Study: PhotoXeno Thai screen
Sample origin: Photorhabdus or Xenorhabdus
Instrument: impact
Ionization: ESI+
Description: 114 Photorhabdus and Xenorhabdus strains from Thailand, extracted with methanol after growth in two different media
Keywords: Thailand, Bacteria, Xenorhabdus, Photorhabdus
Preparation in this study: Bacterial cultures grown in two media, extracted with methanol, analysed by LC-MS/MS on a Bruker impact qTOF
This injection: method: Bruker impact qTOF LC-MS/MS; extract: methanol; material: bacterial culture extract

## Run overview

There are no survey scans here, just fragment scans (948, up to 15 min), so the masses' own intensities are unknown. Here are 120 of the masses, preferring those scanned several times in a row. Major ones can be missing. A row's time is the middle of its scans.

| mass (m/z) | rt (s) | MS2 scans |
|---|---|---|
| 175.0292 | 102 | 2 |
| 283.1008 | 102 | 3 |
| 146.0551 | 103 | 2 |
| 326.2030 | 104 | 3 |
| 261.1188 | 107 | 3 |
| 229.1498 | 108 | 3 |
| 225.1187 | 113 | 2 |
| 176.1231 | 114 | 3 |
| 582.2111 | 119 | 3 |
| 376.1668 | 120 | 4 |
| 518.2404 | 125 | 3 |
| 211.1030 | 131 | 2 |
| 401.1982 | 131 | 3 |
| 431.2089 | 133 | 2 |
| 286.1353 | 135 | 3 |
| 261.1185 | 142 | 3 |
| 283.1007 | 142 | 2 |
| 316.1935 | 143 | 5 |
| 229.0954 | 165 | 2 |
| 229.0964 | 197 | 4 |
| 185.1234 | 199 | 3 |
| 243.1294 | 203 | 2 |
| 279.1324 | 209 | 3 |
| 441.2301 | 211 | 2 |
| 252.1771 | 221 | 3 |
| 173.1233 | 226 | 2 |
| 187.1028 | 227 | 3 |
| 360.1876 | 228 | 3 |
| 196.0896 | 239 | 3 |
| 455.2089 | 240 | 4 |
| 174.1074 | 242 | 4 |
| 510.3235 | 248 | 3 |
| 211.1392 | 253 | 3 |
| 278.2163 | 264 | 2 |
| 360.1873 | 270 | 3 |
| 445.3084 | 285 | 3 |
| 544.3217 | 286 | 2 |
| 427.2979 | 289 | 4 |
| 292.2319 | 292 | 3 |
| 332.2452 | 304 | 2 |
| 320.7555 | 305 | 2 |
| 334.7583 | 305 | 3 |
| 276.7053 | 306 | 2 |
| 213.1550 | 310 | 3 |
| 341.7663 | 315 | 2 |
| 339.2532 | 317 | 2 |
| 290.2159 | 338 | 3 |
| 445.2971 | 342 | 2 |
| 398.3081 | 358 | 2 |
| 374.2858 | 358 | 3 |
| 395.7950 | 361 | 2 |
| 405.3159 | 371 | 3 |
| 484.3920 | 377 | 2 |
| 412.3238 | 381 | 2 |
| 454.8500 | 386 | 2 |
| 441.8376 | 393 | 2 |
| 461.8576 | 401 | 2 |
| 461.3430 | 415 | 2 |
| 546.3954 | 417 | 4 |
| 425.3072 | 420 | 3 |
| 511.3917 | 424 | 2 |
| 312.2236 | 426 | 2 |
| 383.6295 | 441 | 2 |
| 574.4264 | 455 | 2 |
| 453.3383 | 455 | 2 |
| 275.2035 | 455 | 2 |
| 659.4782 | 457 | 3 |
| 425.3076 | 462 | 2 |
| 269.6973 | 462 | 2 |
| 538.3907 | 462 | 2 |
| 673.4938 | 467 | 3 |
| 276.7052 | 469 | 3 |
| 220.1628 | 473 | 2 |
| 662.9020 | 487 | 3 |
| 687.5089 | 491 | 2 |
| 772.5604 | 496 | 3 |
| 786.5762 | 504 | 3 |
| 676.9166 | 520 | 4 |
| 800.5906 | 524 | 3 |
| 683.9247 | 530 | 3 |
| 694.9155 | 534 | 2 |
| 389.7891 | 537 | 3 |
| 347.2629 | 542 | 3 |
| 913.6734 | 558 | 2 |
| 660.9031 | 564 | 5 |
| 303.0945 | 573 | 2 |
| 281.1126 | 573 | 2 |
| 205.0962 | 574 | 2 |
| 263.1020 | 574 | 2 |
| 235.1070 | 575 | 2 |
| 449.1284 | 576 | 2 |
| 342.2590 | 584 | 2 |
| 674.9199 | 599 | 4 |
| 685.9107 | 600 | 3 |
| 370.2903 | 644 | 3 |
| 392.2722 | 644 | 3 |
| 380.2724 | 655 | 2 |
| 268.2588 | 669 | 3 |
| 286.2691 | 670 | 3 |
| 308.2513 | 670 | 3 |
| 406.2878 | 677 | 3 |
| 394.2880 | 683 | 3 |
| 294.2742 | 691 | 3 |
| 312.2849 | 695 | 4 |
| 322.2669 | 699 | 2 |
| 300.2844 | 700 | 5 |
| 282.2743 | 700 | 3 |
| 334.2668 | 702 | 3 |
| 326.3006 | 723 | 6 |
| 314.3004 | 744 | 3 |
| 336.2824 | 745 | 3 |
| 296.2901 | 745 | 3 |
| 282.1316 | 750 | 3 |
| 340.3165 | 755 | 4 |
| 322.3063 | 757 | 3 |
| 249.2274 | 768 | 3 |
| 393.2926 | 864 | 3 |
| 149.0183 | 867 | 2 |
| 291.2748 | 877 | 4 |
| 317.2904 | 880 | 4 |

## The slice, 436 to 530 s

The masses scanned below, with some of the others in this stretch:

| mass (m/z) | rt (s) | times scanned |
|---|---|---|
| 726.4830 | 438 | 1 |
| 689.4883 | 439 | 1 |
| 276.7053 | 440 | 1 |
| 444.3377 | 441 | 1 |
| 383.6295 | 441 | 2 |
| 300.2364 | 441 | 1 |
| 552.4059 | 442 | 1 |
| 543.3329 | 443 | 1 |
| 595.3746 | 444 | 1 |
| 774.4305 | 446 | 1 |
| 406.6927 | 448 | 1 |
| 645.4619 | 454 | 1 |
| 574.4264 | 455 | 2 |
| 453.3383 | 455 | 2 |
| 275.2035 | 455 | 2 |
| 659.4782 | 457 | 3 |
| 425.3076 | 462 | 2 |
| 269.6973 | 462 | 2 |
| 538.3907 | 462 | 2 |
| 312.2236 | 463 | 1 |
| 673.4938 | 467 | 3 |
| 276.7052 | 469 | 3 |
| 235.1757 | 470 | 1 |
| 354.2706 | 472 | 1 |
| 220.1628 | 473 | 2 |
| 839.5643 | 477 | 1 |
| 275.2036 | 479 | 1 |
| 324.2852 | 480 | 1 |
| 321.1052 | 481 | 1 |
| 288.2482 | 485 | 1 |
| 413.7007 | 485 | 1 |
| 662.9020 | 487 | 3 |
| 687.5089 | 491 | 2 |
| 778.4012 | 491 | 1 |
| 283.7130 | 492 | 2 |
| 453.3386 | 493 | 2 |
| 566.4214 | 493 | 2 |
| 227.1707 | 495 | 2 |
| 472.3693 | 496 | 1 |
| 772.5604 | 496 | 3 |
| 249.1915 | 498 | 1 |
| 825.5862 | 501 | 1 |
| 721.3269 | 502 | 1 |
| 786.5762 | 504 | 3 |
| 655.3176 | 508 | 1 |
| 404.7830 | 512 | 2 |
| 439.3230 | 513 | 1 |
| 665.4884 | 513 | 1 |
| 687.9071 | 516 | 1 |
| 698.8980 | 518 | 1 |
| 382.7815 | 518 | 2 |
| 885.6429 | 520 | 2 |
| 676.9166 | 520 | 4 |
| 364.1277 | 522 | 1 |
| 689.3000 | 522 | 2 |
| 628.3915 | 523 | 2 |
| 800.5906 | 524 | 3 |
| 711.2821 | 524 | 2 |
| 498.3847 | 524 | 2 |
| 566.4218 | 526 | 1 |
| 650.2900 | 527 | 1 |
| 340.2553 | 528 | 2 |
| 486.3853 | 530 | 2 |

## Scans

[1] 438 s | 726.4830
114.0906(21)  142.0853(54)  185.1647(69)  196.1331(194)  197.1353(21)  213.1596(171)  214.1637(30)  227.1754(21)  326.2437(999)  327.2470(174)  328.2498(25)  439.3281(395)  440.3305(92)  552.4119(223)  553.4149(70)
Likely formula C39H63N7O6 ([M+H]+, ion C39H64N7O6+). Confidence 0.81.
Structure candidates for C39H63N7O6 [M+H]+, most likely first:
0.15 CNC(C(=O)NC(C(=O)N(C)C(C(=O)N(C)C(C(=O)N(C)C(C(=O)NCC(=O)c1c[nH]c2ccccc12)C(C)C)C(C)C)C(C)C)C(C)C)C(C)C (in silico)
0.03 CC(C)C(N)C(=O)N(C)C(C(=O)N(C)C(C(=O)N(C)C(C(=O)N(C)C(C(=O)NCC(=O)c1c[nH]c2ccccc12)C(C)C)C(C)C)C(C)C)C(C)C (in silico)
0.82 other
Annotated peaks:
142.0853: C7H12NO2+
185.1647: C10H21N2O+
196.1331: C11H18NO2+
213.1596: C11H21N2O2+

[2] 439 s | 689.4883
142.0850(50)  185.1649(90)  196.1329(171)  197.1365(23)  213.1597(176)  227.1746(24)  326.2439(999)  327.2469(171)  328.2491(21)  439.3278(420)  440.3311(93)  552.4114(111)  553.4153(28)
Likely formula C37H64N6O6 ([M+H]+, ion C37H65N6O6+). Confidence 0.71.
Structure candidates for C37H64N6O6 [M+H]+, most likely first:
0.08 CNC(C(=O)NC(C(=O)N(C)C(C(=O)N(C)C(C(=O)N(C)C(C(=O)NCCc1ccc(O)cc1)C(C)C)C(C)C)C(C)C)C(C)C)C(C)C
0.07 CNC(C(=O)NC(C(=O)N(C)C(C(=O)N(C)C(C(=O)N(C)C(C(=O)NCC(O)c1ccccc1)C(C)C)C(C)C)C(C)C)C(C)C)C(C)C
0.05 CNC(C(=O)NC(C(=O)N(C)C(C(=O)N(C)C(C(=O)N(C)C(C(=O)NCCc1ccccc1O)C(C)C)C(C)C)C(C)C)C(C)C)C(C)C (in silico)
0.03 CNC(C(=O)NC(C(=O)N(C)C(C(=O)N(C)C(C(=O)N(C)C(C(=O)NCCc1cccc(O)c1)C(C)C)C(C)C)C(C)C)C(C)C)C(C)C (in silico)
0.77 other
Annotated peaks:
142.0850: C7H12NO2+
185.1649: C10H21N2O+
196.1329: C11H18NO2+
213.1597: C11H21N2O2+

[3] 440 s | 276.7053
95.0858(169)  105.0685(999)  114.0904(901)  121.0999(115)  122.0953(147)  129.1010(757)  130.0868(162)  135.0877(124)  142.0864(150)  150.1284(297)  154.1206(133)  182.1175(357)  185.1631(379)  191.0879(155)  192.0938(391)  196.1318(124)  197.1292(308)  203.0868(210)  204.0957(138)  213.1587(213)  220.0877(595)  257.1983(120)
Unknown.

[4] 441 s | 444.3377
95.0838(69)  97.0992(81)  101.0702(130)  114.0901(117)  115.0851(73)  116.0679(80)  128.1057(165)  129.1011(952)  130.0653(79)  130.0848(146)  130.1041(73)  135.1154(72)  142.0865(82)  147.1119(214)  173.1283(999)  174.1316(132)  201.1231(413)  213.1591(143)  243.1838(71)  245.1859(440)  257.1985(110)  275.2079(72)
By mass alone: 115.0851 C5H11N2O+, 101.0702 C4H9N2O+, 97.0992 C7H13+.

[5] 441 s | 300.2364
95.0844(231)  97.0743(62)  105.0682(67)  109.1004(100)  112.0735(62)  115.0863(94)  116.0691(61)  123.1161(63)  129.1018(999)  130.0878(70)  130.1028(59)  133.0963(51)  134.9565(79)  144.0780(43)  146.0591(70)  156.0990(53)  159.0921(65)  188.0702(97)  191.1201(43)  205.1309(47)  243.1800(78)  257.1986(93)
By mass alone: 115.0863 C5H11N2O+.

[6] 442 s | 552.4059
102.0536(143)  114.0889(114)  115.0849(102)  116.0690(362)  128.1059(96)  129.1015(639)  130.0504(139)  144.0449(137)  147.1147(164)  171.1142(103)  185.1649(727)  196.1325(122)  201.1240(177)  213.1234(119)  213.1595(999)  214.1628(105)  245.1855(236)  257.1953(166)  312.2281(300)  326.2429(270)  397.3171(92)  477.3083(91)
By mass alone: 116.0690 C5H10NO2+, 115.0849 C5H11N2O+, 102.0536 C4H8NO2+.

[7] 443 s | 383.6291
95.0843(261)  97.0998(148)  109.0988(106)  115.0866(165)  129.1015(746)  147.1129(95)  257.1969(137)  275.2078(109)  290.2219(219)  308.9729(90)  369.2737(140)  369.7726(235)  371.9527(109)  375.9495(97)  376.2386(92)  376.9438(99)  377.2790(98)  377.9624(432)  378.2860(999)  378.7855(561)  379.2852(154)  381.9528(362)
By mass alone: 115.0866 C5H11N2O+, 97.0998 C7H13+.

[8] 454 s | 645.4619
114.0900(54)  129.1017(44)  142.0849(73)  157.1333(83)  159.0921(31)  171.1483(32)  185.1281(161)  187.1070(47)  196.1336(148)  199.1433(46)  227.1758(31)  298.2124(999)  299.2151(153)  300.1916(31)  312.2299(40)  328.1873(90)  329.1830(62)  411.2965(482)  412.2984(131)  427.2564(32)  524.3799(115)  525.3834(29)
Likely formula C35H60N6O5 ([M+H]+, ion C35H61N6O5+). Confidence 0.97. Likely class: Carboxylic acids and derivatives.
Annotated peaks:
114.0900: C6H12NO+
142.0849: C7H12NO2+
157.1333: C8H17N2O+
185.1281: C9H17N2O2+
187.1070: C8H15N2O3+
196.1336: C11H18NO2+
199.1433: C10H19N2O2+

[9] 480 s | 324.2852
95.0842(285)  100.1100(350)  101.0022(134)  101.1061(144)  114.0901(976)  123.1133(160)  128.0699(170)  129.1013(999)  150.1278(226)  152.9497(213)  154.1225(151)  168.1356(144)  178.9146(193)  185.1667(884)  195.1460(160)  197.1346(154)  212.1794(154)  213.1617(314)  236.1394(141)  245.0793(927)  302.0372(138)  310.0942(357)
By mass alone: 101.1061 C5H13N2+, 100.1100 C6H14N+.

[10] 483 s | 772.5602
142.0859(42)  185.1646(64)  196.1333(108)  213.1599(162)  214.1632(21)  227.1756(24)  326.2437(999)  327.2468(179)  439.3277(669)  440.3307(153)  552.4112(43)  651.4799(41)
Likely formula C42H73N7O6 ([M+H]+, ion C42H74N7O6+). Confidence 0.95. Likely class: Carboxylic acids and derivatives.
Structure candidates for C42H73N7O6 [M+H]+, most likely first:
0.12 Rhabdopeptide O, CNC(C(=O)NC(C(=O)N(C)C(C(=O)N(C)C(C(=O)NC(C(=O)N(C)C(C(=O)NCCc1ccccc1)C(C)C)C(C)C)C(C)C)C(C)C)C(C)C)C(C)C
0.06 CNC(C(=O)NC(C(=O)N(C)C(C(=O)N(C)C(C(=O)N(C)C(C(=O)NC(C(=O)NCCc1ccccc1)C(C)C)C(C)C)C(C)C)C(C)C)C(C)C)C(C)C (in silico)
0.82 other
Annotated peaks:
142.0859: C7H12NO2+
185.1646: C10H21N2O+
196.1333: C11H18NO2+
213.1599: C11H21N2O2+

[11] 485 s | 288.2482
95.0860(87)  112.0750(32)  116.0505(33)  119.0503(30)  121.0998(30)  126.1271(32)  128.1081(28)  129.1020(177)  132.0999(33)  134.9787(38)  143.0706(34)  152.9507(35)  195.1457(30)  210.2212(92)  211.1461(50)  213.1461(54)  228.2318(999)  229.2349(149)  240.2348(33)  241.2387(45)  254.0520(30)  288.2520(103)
Best ion formula, uncertain: C16H34NO3+. A better scan would help confirm this. Confidence 0.55.
Annotated peaks:
95.0860: C7H11+
210.2212: C14H28N+ loss of C2H6O3
228.2318: C14H30NO+ loss of C2H4O2
288.2520: precursor

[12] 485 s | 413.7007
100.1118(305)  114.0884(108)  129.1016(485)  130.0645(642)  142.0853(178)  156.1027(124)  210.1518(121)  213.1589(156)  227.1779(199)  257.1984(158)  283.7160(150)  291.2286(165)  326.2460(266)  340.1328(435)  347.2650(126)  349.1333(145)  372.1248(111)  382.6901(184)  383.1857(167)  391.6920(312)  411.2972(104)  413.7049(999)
By mass alone: 156.1027 C8H14NO2+, 100.1118 C6H14N+.

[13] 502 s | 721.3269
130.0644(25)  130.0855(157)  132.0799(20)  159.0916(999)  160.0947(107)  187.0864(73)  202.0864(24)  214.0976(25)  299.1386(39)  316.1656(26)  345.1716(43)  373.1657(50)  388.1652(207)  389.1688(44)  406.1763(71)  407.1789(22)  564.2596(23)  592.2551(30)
Likely formula C40H44N6O7 ([M+H]+, ion C40H45N6O7+). Confidence 0.99. Likely class: Carboxylic acids and derivatives.
Annotated peaks:
130.0855: C6H12NO2+
159.0916: C10H11N2+
187.0864: C11H11N2O+

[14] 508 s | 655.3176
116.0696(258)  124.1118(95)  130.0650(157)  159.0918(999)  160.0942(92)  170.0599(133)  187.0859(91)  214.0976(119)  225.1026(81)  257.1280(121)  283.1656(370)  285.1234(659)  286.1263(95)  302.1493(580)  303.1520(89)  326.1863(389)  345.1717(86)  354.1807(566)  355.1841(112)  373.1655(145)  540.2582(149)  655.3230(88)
[M+H]+ of C36H42N6O6; a weak lead is Xeneprotide B, CC(C)CC(=O)NC1C(=O)NC(Cc2c[nH]c3ccccc23)C(=O)NC(Cc2c[nH]c3ccccc23)C(=O)N2CCCC2C(=O)OC1C or something close to it. Confidence 0.51. Likely class: Peptidomimetics.
Annotated peaks:
116.0696: C5H10NO2+
124.1118: C8H14N+
130.0650: C9H8N+
159.0918: C10H11N2+
170.0599: C11H8NO+
187.0859: C11H11N2O+
225.1026: C14H13N2O+
540.2582: C31H34N5O4+
655.3230: precursor

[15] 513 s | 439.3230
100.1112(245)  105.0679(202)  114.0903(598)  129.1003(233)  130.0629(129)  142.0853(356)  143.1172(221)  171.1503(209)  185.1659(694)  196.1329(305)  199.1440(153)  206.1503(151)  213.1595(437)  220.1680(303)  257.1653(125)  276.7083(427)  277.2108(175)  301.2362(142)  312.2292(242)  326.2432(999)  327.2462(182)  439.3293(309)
By mass alone: 100.1112 C6H14N+.

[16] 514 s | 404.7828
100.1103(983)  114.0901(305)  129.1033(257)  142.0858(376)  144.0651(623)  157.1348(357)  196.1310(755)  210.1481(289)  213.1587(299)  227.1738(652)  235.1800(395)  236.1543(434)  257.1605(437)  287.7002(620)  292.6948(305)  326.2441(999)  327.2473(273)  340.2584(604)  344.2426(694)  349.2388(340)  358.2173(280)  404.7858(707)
By mass alone: 100.1103 C6H14N+.

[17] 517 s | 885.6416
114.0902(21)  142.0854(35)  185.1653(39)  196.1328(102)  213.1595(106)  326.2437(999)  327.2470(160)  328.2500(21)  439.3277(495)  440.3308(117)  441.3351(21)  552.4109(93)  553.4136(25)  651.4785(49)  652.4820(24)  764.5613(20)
Likely formula C48H84N8O7 ([M+H]+, ion C48H85N8O7+). Confidence 0.89.
Structure candidates for C48H84N8O7 [M+H]+, most likely first:
0.19 CNC(C(=O)NC(C(=O)N(C)C(C(=O)N(C)C(C(=O)NC(C(=O)N(C)C(C(=O)N(C)C(C(=O)NCCc1ccccc1)C(C)C)C(C)C)C(C)C)C(C)C)C(C)C)C(C)C)C(C)C
0.16 CNC(C(=O)NC(C(=O)N(C)C(C(=O)N(C)C(C(=O)N(C)C(C(=O)NC(C(=O)N(C)C(C(=O)NCCc1ccccc1)C(C)C)C(C)C)C(C)C)C(C)C)C(C)C)C(C)C)C(C)C (in silico)
0.65 other
Annotated peaks:
196.1328: C11H18NO2+
213.1595: C11H21N2O2+

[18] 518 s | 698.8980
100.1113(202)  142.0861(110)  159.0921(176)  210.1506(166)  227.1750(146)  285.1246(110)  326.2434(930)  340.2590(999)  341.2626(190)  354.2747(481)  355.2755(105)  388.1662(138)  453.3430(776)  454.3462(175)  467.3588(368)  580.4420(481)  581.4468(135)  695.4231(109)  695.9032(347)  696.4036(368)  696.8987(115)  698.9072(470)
By mass alone: 100.1113 C6H14N+.

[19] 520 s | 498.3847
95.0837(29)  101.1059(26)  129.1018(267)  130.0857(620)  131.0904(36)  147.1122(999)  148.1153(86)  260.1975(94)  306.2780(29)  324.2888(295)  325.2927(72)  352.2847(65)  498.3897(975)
Likely formula C27H51N3O5 ([M+H]+, ion C27H52N3O5+). Confidence 0.81.
Annotated peaks:
130.0857: C6H12NO2+
147.1122: C6H15N2O2+
324.2888: C20H38NO2+
352.2847: C21H38NO3+
498.3897: precursor

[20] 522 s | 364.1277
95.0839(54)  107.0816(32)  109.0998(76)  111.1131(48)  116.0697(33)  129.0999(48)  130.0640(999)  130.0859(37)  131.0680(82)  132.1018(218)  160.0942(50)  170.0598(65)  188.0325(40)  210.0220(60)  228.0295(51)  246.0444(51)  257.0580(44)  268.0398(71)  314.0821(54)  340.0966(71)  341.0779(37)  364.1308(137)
Formula candidates: C20H18N3O4+, score 0.30.

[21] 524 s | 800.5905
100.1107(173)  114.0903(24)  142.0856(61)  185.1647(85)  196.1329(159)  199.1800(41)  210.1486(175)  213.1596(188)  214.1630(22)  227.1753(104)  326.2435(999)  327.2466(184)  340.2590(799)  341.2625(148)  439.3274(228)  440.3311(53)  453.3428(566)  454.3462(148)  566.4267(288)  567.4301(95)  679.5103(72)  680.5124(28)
Likely formula C44H77N7O6 ([M+H]+, ion C44H78N7O6+). Confidence 0.76.
Structure candidates for C44H77N7O6 [M+H]+, most likely first:
0.15 Rhabdopeptide 5, CNC(CC(C)C)C(=O)N(C)C(C(=O)NC(C(=O)N(C)C(C(=O)N(C)C(C(=O)N(C)C(C(=O)NCCc1ccccc1)C(C)C)C(C)C)C(C)C)C(C)C)C(C)C
0.05 CNC(CC(C)C)C(=O)NC(C(=O)N(C)C(C(=O)N(C)C(C(=O)N(C)C(C(=O)N(C)C(C(=O)NCCc1ccccc1)C(C)C)C(C)C)C(C)C)C(C)C)C(C)C
0.05 CC(C)C(NC(=O)C(C(C)C)N(C)C)C(=O)N(C)C(C(=O)N(C)C(C(=O)N(C)C(C(=O)N(C)C(C(=O)NCCc1ccccc1)C(C)C)C(C)C)C(C)C)C(C)C (in silico)
0.75 other
Annotated peaks:
100.1107: C6H14N+
142.0856: C7H12NO2+
185.1647: C10H21N2O+
196.1329: C11H18NO2+
199.1800: C11H23N2O+
210.1486: C12H20NO2+
213.1596: C11H21N2O2+
227.1753: C12H23N2O2+

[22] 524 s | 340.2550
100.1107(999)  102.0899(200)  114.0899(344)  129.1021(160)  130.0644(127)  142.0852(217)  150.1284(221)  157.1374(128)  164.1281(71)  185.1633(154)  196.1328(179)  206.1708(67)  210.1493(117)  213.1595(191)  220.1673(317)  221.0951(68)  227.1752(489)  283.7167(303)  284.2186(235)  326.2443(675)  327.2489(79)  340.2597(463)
Formula candidates: C18H34N3O3+, score 0.09. By mass alone: 150.1284 C10H16N+, 100.1107 C6H14N+.

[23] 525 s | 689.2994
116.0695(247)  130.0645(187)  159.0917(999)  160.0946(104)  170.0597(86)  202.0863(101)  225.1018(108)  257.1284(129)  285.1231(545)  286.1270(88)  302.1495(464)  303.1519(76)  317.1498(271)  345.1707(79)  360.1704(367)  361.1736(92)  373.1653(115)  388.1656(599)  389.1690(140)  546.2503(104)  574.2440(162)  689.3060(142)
[M+H]+ of C39H40N6O6; a weak lead is xeneprotide A, CC1OC(=O)C2CCCN2C(=O)C(Cc2c[nH]c3ccccc23)NC(=O)C(Cc2c[nH]c3ccccc23)NC(=O)C1NC(=O)Cc1ccccc1 or something close to it. Confidence 0.56. Likely class: Peptidomimetics.
Annotated peaks:
116.0695: C5H10NO2+
130.0645: C9H8N+
159.0917: C10H11N2+
170.0597: C11H8NO+
202.0863: C12H12NO2+
225.1018: C14H13N2O+
574.2440: C34H32N5O4+
689.3060: precursor

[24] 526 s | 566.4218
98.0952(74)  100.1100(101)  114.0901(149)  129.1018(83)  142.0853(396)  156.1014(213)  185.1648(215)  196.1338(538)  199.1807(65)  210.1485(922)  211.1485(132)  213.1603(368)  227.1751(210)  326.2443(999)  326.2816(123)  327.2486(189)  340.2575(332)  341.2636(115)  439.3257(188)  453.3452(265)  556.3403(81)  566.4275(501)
Best ion formula, uncertain: C30H56N5O5+. Confidence 0.61.
Annotated peaks:
98.0952: C6H12N+
100.1100: C6H14N+
114.0901: C6H12NO+
142.0853: C7H12NO2+
156.1014: C8H14NO2+
185.1648: C10H21N2O+
196.1338: C11H18NO2+
199.1807: C11H23N2O+
210.1485: C12H20NO2+
211.1485: C16H19+
227.1751: C12H23N2O2+
326.2443: C17H32N3O3+
566.4275: precursor

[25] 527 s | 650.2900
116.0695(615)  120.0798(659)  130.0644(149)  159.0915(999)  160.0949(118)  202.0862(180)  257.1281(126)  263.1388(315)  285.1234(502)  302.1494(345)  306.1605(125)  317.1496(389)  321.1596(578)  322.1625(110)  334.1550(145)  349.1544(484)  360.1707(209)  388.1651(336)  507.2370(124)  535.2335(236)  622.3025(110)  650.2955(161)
Formula candidates: C29H49NO13P+, score 0.09. By mass alone: 116.0695 C5H10NO2+.

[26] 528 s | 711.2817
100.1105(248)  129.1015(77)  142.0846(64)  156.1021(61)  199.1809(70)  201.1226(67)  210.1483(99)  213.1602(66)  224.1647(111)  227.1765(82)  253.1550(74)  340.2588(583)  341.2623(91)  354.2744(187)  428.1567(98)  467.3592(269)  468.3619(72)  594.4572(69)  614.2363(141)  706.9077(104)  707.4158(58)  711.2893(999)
Elutes with scan 23, and the two masses fit one molecule, C39H40N6O6, as [M+H]+ there and [M+Na]+ here. So this ion is probably C39H40N6NaO6+.

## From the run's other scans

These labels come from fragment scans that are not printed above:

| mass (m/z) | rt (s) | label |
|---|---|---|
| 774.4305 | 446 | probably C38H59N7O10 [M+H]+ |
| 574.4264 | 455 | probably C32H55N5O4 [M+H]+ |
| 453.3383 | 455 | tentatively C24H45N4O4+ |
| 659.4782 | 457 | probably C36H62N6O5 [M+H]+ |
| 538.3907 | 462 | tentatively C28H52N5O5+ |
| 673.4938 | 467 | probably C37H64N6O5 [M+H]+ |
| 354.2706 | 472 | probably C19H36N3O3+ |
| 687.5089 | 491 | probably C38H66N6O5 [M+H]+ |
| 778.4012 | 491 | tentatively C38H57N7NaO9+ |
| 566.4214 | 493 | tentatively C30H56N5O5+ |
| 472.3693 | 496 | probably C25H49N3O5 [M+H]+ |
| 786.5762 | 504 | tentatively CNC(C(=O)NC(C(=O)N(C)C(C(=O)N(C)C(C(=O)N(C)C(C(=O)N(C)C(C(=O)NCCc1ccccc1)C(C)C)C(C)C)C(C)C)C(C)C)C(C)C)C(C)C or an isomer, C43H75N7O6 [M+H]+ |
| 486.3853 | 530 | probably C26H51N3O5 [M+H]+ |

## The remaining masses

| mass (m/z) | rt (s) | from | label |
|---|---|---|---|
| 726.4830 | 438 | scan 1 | probably C39H63N7O6 [M+H]+ |
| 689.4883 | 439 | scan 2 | probably C37H64N6O6 [M+H]+ |
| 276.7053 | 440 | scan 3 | unassigned |
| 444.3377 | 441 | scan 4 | unassigned |
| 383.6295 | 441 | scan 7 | unassigned |
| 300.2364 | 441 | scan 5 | unassigned |
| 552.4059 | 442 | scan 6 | unassigned |
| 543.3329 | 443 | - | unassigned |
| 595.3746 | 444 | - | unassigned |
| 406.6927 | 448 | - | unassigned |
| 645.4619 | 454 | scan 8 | probably C35H60N6O5 [M+H]+ |
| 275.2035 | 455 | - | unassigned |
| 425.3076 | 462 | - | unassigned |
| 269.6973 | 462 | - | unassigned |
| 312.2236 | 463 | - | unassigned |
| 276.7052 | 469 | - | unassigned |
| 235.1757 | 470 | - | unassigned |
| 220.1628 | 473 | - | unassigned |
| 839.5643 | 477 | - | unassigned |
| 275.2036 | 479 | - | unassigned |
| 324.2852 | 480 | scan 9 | unassigned |
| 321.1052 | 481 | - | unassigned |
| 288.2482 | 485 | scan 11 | tentatively C16H34NO3+ |
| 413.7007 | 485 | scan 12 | unassigned |
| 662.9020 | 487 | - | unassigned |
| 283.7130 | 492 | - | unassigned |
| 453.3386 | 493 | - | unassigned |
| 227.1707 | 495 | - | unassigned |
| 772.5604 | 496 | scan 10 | probably C42H73N7O6 [M+H]+ |
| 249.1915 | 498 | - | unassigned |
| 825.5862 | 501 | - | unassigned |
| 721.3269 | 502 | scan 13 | probably C40H44N6O7 [M+H]+ |
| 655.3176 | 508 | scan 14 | tentatively Xeneprotide B or an isomer, C36H42N6O6 [M+H]+ |
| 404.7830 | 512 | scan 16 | unassigned |
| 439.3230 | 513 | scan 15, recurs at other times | unassigned (perhaps background, or a peak's tail) |
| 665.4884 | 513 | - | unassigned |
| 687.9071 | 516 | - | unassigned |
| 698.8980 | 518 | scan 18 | unassigned |
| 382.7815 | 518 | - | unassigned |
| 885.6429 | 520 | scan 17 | probably C48H84N8O7 [M+H]+ |
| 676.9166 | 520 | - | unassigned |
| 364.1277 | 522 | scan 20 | unassigned |
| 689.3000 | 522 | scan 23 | tentatively xeneprotide A or an isomer, C39H40N6O6 [M+H]+ |
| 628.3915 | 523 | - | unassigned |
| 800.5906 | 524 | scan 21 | probably C44H77N7O6 [M+H]+ |
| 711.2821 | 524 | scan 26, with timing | probably [M+Na]+ of the molecule that gives 689.3000 (tentatively xeneprotide A or an isomer) |
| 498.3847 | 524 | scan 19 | probably C27H51N3O5 [M+H]+ |
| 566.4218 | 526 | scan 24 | tentatively C30H56N5O5+ |
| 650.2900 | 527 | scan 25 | unassigned |
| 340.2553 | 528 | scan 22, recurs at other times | unassigned (perhaps background, or a peak's tail) |

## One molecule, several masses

- At 522 s, 2 masses probably come from one molecule, tentatively xeneprotide A or an isomer (C39H40N6O6): 689.3000 [M+H]+ and 711.2821 [M+Na]+.